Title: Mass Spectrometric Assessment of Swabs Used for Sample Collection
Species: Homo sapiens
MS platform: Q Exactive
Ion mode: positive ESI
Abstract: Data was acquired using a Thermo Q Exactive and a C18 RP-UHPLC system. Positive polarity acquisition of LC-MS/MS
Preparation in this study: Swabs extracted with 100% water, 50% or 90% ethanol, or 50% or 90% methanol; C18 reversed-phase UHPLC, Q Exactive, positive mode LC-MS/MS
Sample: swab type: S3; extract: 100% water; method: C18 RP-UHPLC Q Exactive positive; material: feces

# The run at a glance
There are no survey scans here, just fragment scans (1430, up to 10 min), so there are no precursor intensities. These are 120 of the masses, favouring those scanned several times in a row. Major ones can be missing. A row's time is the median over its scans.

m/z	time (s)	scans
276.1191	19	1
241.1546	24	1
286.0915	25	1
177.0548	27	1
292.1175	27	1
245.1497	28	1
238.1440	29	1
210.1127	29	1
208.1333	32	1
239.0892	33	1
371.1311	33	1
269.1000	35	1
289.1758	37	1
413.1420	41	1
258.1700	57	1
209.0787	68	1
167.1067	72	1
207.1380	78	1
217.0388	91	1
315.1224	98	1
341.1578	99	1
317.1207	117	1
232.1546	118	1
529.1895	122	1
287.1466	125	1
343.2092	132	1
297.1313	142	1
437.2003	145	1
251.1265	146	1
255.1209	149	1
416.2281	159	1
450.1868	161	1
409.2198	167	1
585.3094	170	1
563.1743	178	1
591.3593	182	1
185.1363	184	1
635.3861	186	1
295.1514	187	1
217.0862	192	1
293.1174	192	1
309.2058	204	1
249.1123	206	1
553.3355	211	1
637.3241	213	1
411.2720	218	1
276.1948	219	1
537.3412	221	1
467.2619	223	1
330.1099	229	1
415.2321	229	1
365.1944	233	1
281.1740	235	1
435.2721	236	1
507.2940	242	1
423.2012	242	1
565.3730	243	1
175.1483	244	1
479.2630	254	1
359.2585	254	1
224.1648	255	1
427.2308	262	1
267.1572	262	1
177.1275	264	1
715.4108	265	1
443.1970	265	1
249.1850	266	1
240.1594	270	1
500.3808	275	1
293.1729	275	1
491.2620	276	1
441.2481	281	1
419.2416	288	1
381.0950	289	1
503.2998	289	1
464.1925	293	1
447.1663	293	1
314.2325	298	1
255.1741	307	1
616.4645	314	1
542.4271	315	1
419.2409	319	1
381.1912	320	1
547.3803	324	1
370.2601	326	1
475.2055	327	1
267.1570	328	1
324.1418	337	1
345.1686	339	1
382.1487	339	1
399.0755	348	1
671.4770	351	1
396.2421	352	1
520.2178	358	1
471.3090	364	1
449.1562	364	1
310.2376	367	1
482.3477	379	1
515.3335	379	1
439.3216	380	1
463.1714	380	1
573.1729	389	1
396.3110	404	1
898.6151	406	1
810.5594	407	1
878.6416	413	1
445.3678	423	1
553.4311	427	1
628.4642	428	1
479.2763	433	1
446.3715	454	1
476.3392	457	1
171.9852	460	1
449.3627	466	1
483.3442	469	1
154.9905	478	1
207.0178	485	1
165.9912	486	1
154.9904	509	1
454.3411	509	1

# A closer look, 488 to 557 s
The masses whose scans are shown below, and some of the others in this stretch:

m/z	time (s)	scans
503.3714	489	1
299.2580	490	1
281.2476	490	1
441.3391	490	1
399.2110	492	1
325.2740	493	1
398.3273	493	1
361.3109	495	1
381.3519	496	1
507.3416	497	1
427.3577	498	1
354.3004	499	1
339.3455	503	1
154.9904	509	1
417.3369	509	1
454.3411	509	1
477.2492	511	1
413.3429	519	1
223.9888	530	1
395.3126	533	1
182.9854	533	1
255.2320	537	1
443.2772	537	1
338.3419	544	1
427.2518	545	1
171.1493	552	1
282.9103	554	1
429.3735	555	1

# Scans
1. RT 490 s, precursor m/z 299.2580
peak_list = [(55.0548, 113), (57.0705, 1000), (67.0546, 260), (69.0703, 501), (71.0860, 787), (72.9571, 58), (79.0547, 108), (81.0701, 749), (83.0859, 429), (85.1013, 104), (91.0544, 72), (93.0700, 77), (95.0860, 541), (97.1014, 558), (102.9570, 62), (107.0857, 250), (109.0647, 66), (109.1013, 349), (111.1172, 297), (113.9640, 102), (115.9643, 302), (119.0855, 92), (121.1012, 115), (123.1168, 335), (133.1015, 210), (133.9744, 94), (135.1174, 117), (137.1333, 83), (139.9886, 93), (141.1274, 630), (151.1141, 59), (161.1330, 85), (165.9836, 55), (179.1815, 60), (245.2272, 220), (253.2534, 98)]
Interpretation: Composition C18H35O3+; not identified further. Class: Fatty Acyls.
Fragment ions: m/z 55.0548 C4H7+ | m/z 57.0705 C4H9+ | m/z 67.0546 C5H7+ | m/z 69.0703 C5H9+ | m/z 71.0860 C5H11+ | m/z 79.0547 C6H7+ | m/z 81.0701 C6H9+ | m/z 83.0859 C6H11+ | m/z 85.1013 C6H13+ | m/z 91.0544 C7H7+ | m/z 93.0700 C7H9+ | m/z 95.0860 C7H11+ | m/z 97.1014 C7H13+ | m/z 107.0857 C8H11+ | m/z 109.0647 C7H9O+ | m/z 109.1013 C8H13+ | m/z 111.1172 C8H15+ | m/z 119.0855 C9H11+ | m/z 121.1012 C9H13+ | m/z 123.1168 C9H15+ | m/z 133.1015 C10H13+ | m/z 135.1174 C10H15+ | m/z 137.1333 C10H17+ | m/z 141.1274 C9H17O+ | m/z 161.1330 C12H17+ | m/z 245.2272 C18H29+ loss of 3 H2O | m/z 253.2534 C17H33O+ loss of CH2O2

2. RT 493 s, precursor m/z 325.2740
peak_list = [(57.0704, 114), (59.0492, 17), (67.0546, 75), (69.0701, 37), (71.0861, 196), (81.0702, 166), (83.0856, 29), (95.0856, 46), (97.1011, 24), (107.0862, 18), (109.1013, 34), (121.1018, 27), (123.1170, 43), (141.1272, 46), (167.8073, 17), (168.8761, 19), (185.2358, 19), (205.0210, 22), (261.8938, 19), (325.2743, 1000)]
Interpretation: Composition C20H37O3+; not identified further.
Fragment ions: m/z 57.0704 C4H9+ | m/z 59.0492 C3H7O+ | m/z 67.0546 C5H7+ | m/z 69.0701 C5H9+ | m/z 71.0861 C5H11+ | m/z 81.0702 C6H9+ | m/z 83.0856 C6H11+ | m/z 95.0856 C7H11+ | m/z 97.1011 C7H13+ | m/z 107.0862 C8H11+ | m/z 109.1013 C8H13+ | m/z 121.1018 C9H13+ | m/z 123.1170 C9H15+ | m/z 141.1272 C9H17O+ | m/z 325.2743 precursor

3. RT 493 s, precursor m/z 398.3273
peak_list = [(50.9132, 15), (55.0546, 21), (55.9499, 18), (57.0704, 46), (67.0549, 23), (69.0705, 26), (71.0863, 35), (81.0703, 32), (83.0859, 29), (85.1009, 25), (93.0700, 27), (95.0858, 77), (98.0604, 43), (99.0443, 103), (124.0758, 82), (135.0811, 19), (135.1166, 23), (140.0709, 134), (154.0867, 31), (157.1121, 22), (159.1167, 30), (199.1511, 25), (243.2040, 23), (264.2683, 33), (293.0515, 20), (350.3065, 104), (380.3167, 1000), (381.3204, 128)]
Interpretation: Composition C23H44NO4+; not identified further.
Fragment ions: m/z 57.0704 C4H9+ | m/z 95.0858 C7H11+ | m/z 98.0604 C5H8NO+ | m/z 99.0443 C5H7O2+ | m/z 124.0758 C7H10NO+ | m/z 140.0709 C7H10NO2+ | m/z 350.3065 C22H40NO2+ loss of CH4O2 | m/z 380.3167 C23H42NO3+ loss of H2O

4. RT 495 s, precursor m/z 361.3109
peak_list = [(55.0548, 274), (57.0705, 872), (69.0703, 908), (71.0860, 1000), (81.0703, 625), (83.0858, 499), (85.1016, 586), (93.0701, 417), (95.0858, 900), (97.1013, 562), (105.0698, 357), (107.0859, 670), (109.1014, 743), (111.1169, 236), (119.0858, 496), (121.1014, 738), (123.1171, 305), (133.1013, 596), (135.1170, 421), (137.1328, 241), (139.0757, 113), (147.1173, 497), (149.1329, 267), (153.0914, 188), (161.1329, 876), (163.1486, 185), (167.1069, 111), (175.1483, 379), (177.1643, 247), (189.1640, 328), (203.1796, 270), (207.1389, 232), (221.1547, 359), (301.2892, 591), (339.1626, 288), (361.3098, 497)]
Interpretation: Ion formula probably C24H41O2+.
Fragment ions: m/z 55.0548 C4H7+ | m/z 57.0705 C4H9+ | m/z 69.0703 C5H9+ | m/z 71.0860 C5H11+ | m/z 81.0703 C6H9+ | m/z 83.0858 C6H11+ | m/z 85.1016 C6H13+ | m/z 93.0701 C7H9+ | m/z 95.0858 C7H11+ | m/z 97.1013 C7H13+ | m/z 105.0698 C8H9+ | m/z 107.0859 C8H11+ | m/z 109.1014 C8H13+ | m/z 111.1169 C8H15+ | m/z 119.0858 C9H11+ | m/z 121.1014 C9H13+ | m/z 123.1171 C9H15+ | m/z 133.1013 C10H13+ | m/z 135.1170 C10H15+ | m/z 137.1328 C10H17+ | m/z 139.0757 C8H11O2+ | m/z 147.1173 C11H15+ | m/z 149.1329 C11H17+ | m/z 153.0914 C9H13O2+ | m/z 161.1329 C12H17+ | m/z 163.1486 C12H19+ | m/z 167.1069 C10H15O2+ | m/z 175.1483 C13H19+ | m/z 177.1643 C13H21+ | m/z 189.1640 C14H21+ | m/z 203.1796 C15H23+ | m/z 207.1389 C13H19O2+ | m/z 221.1547 C14H21O2+ | m/z 301.2892 C22H37+ loss of C2H4O2 | m/z 361.3098 precursor

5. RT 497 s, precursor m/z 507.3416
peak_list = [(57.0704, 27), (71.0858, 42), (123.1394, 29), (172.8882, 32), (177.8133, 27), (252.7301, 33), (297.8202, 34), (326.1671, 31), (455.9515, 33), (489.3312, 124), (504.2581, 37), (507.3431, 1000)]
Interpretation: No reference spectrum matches. Tentative formulas, best first: C28H47N2O6+ 0.64. Top candidate: [M+H]+ of C28H46N2O6. If C28H47N2O6+: fragment formulas: 489.3312 C28H45N2O5+, 71.0858 C5H11+, 57.0704 C4H9+. Losses from the precursor: H2O to 489.3312.

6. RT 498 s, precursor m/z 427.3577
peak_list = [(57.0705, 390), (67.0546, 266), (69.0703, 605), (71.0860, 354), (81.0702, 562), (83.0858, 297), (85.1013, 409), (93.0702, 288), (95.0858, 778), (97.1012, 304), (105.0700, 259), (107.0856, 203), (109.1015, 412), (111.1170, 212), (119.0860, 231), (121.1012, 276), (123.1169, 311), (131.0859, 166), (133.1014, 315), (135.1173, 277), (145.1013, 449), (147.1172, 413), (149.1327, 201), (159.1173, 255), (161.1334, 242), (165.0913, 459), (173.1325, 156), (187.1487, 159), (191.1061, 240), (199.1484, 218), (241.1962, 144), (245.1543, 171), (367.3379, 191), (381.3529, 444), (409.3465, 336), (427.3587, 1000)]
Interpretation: Ion formula probably C29H47O2+.
Fragment ions: m/z 57.0705 C4H9+ | m/z 67.0546 C5H7+ | m/z 69.0703 C5H9+ | m/z 71.0860 C5H11+ | m/z 81.0702 C6H9+ | m/z 83.0858 C6H11+ | m/z 85.1013 C6H13+ | m/z 93.0702 C7H9+ | m/z 95.0858 C7H11+ | m/z 97.1012 C7H13+ | m/z 105.0700 C8H9+ | m/z 107.0856 C8H11+ | m/z 109.1015 C8H13+ | m/z 111.1170 C8H15+ | m/z 119.0860 C9H11+ | m/z 121.1012 C9H13+ | m/z 123.1169 C9H15+ | m/z 131.0859 C10H11+ | m/z 133.1014 C10H13+ | m/z 135.1173 C10H15+ | m/z 145.1013 C11H13+ | m/z 147.1172 C11H15+ | m/z 149.1327 C11H17+ | m/z 159.1173 C12H15+ | m/z 161.1334 C12H17+ | m/z 165.0913 C10H13O2+ | m/z 173.1325 C13H17+ | m/z 187.1487 C14H19+ | m/z 191.1061 C12H15O2+ | m/z 199.1484 C15H19+ | m/z 241.1962 C18H25+ | m/z 245.1543 C16H21O2+ | m/z 367.3379 C27H43+ loss of C2H4O2 | m/z 381.3529 C28H45+ loss of CH2O2 | m/z 409.3465 C29H45O+ loss of H2O | m/z 427.3587 precursor
Chance of each structure for C29H46O2 [M+H]+: CC(C)=CCCC(C)=CCCC(C)CCCC1(C)CCc2c(C)c(O)c(C)c(C)c2O1, p=0.27 | other, p=0.73

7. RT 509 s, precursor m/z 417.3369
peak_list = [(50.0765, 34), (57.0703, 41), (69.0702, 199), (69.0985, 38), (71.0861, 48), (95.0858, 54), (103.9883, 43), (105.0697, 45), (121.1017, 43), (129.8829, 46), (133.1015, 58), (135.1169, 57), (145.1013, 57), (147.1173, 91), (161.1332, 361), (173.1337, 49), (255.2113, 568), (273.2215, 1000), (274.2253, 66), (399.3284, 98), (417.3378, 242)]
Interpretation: [M+H]+, C27H44O3, CC1CCC2(OC1)OC1CC3C4CCC5CC(O)CCC5(C)C4CCC3(C)C1C2C, Tigogenin [level 2]. (Prenol lipids).
Fragment ions: m/z 69.0702 C5H9+ | m/z 95.0858 C7H11+ | m/z 105.0697 C8H9+ | m/z 121.1017 C9H13+ | m/z 133.1015 C10H13+ | m/z 135.1169 C10H15+ | m/z 145.1013 C11H13+ | m/z 147.1173 C11H15+ | m/z 161.1332 C12H17+ | m/z 173.1337 C13H17+ | m/z 255.2113 C19H27+ | m/z 273.2215 C19H29O+ | m/z 417.3378 precursor

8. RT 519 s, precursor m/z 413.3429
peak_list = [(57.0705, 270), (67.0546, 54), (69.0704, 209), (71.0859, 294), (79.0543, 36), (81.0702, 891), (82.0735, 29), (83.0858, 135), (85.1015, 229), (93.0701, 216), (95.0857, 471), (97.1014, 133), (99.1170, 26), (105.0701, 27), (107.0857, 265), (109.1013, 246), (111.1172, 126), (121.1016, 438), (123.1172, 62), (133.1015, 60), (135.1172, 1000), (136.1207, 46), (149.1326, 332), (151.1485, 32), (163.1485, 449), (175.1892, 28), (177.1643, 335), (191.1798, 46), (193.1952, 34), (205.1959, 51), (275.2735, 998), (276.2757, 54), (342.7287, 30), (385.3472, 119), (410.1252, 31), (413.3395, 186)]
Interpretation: Composition C28H45O2+; not identified further.
Fragment ions: m/z 57.0705 C4H9+ | m/z 67.0546 C5H7+ | m/z 69.0704 C5H9+ | m/z 71.0859 C5H11+ | m/z 81.0702 C6H9+ | m/z 83.0858 C6H11+ | m/z 85.1015 C6H13+ | m/z 93.0701 C7H9+ | m/z 95.0857 C7H11+ | m/z 97.1014 C7H13+ | m/z 107.0857 C8H11+ | m/z 109.1013 C8H13+ | m/z 111.1172 C8H15+ | m/z 121.1016 C9H13+ | m/z 123.1172 C9H15+ | m/z 133.1015 C10H13+ | m/z 135.1172 C10H15+ | m/z 149.1326 C11H17+ | m/z 163.1485 C12H19+ | m/z 177.1643 C13H21+ | m/z 191.1798 C14H23+ | m/z 205.1959 C15H25+ | m/z 275.2735 C20H35+ | m/z 385.3472 C27H45O+ loss of CO | m/z 413.3395 precursor

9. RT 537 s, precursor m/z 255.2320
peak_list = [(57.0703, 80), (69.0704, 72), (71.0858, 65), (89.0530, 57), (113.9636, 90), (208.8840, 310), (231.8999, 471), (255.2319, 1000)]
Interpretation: Ion formula probably C16H31O2+. The call may need more than this one scan.

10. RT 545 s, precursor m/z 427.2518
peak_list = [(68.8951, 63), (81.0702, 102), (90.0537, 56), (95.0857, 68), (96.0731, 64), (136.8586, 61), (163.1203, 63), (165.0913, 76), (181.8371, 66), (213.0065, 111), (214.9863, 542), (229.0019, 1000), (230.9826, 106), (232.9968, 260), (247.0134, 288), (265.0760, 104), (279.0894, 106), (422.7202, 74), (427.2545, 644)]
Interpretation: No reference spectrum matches. Formula: undetermined. By mass alone: 95.0857 C7H11+, 81.0702 C6H9+.

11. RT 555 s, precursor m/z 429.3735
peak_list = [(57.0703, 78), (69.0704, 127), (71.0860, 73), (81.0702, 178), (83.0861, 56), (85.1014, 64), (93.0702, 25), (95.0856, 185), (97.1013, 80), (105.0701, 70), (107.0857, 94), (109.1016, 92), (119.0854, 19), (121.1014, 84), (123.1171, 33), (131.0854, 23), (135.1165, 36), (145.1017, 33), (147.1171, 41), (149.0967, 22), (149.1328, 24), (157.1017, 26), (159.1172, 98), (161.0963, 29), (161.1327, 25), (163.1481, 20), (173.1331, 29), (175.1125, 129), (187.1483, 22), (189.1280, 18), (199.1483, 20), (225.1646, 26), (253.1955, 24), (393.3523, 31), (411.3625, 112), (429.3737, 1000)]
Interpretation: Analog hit: cholestan-6-oxo-3,5-diol (LMST01010126) | CC(C)CCCC(C)C1CCC2C3CC(=O)C4(O)CC(O)CCC4(C)C3CCC12C | [M+H-H2O]+ | delta +28.0313 | +C2H4. (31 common, 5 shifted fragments) Ion formula C29H49O2+. The scaffold is a hypothesis.
Fragment ions: m/z 57.0703 C4H9+ | m/z 69.0704 C5H9+ | m/z 71.0860 C5H11+ | m/z 81.0702 C6H9+ | m/z 83.0861 C6H11+ | m/z 85.1014 C6H13+ | m/z 93.0702 C7H9+ | m/z 95.0856 C7H11+ | m/z 97.1013 C7H13+ | m/z 105.0701 C8H9+ | m/z 107.0857 C8H11+ | m/z 109.1016 C8H13+ | m/z 119.0854 C9H11+ | m/z 121.1014 C9H13+ | m/z 123.1171 C9H15+ | m/z 131.0854 C10H11+ | m/z 135.1165 C10H15+ | m/z 145.1017 C11H13+ | m/z 147.1171 C11H15+ | m/z 149.0967 C10H13O+ | m/z 149.1328 C11H17+ | m/z 157.1017 C12H13+ | m/z 159.1172 C12H15+ | m/z 161.1327 C12H17+ | m/z 163.1481 C12H19+ | m/z 173.1331 C13H17+ | m/z 175.1125 C12H15O+ | m/z 187.1483 C14H19+ | m/z 189.1280 C13H17O+ | m/z 199.1483 C15H19+ | m/z 225.1646 C17H21+ | m/z 393.3523 C29H45+ loss of 2 H2O | m/z 411.3625 C29H47O+ loss of H2O | m/z 429.3737 precursor

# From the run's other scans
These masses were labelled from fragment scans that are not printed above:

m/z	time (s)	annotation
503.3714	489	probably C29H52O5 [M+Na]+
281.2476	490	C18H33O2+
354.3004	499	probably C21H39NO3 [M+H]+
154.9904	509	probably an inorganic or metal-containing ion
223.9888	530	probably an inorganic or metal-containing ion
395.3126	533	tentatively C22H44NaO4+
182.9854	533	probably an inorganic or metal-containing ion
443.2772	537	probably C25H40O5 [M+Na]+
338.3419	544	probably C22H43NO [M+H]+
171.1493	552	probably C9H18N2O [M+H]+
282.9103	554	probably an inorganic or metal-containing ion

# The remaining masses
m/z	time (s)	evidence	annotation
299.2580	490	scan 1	C18H35O3+
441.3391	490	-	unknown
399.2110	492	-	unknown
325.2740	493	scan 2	C20H37O3+
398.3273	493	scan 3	C23H44NO4+
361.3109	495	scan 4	tentatively C24H41O2+
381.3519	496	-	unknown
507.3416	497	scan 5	unknown
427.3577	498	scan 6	tentatively C29H47O2+
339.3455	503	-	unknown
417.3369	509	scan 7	putatively Tigogenin, C27H44O3 [M+H]+
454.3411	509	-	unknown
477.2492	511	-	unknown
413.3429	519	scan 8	C28H45O2+
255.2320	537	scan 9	tentatively C16H31O2+
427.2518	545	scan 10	unknown
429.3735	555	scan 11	C29H49O2+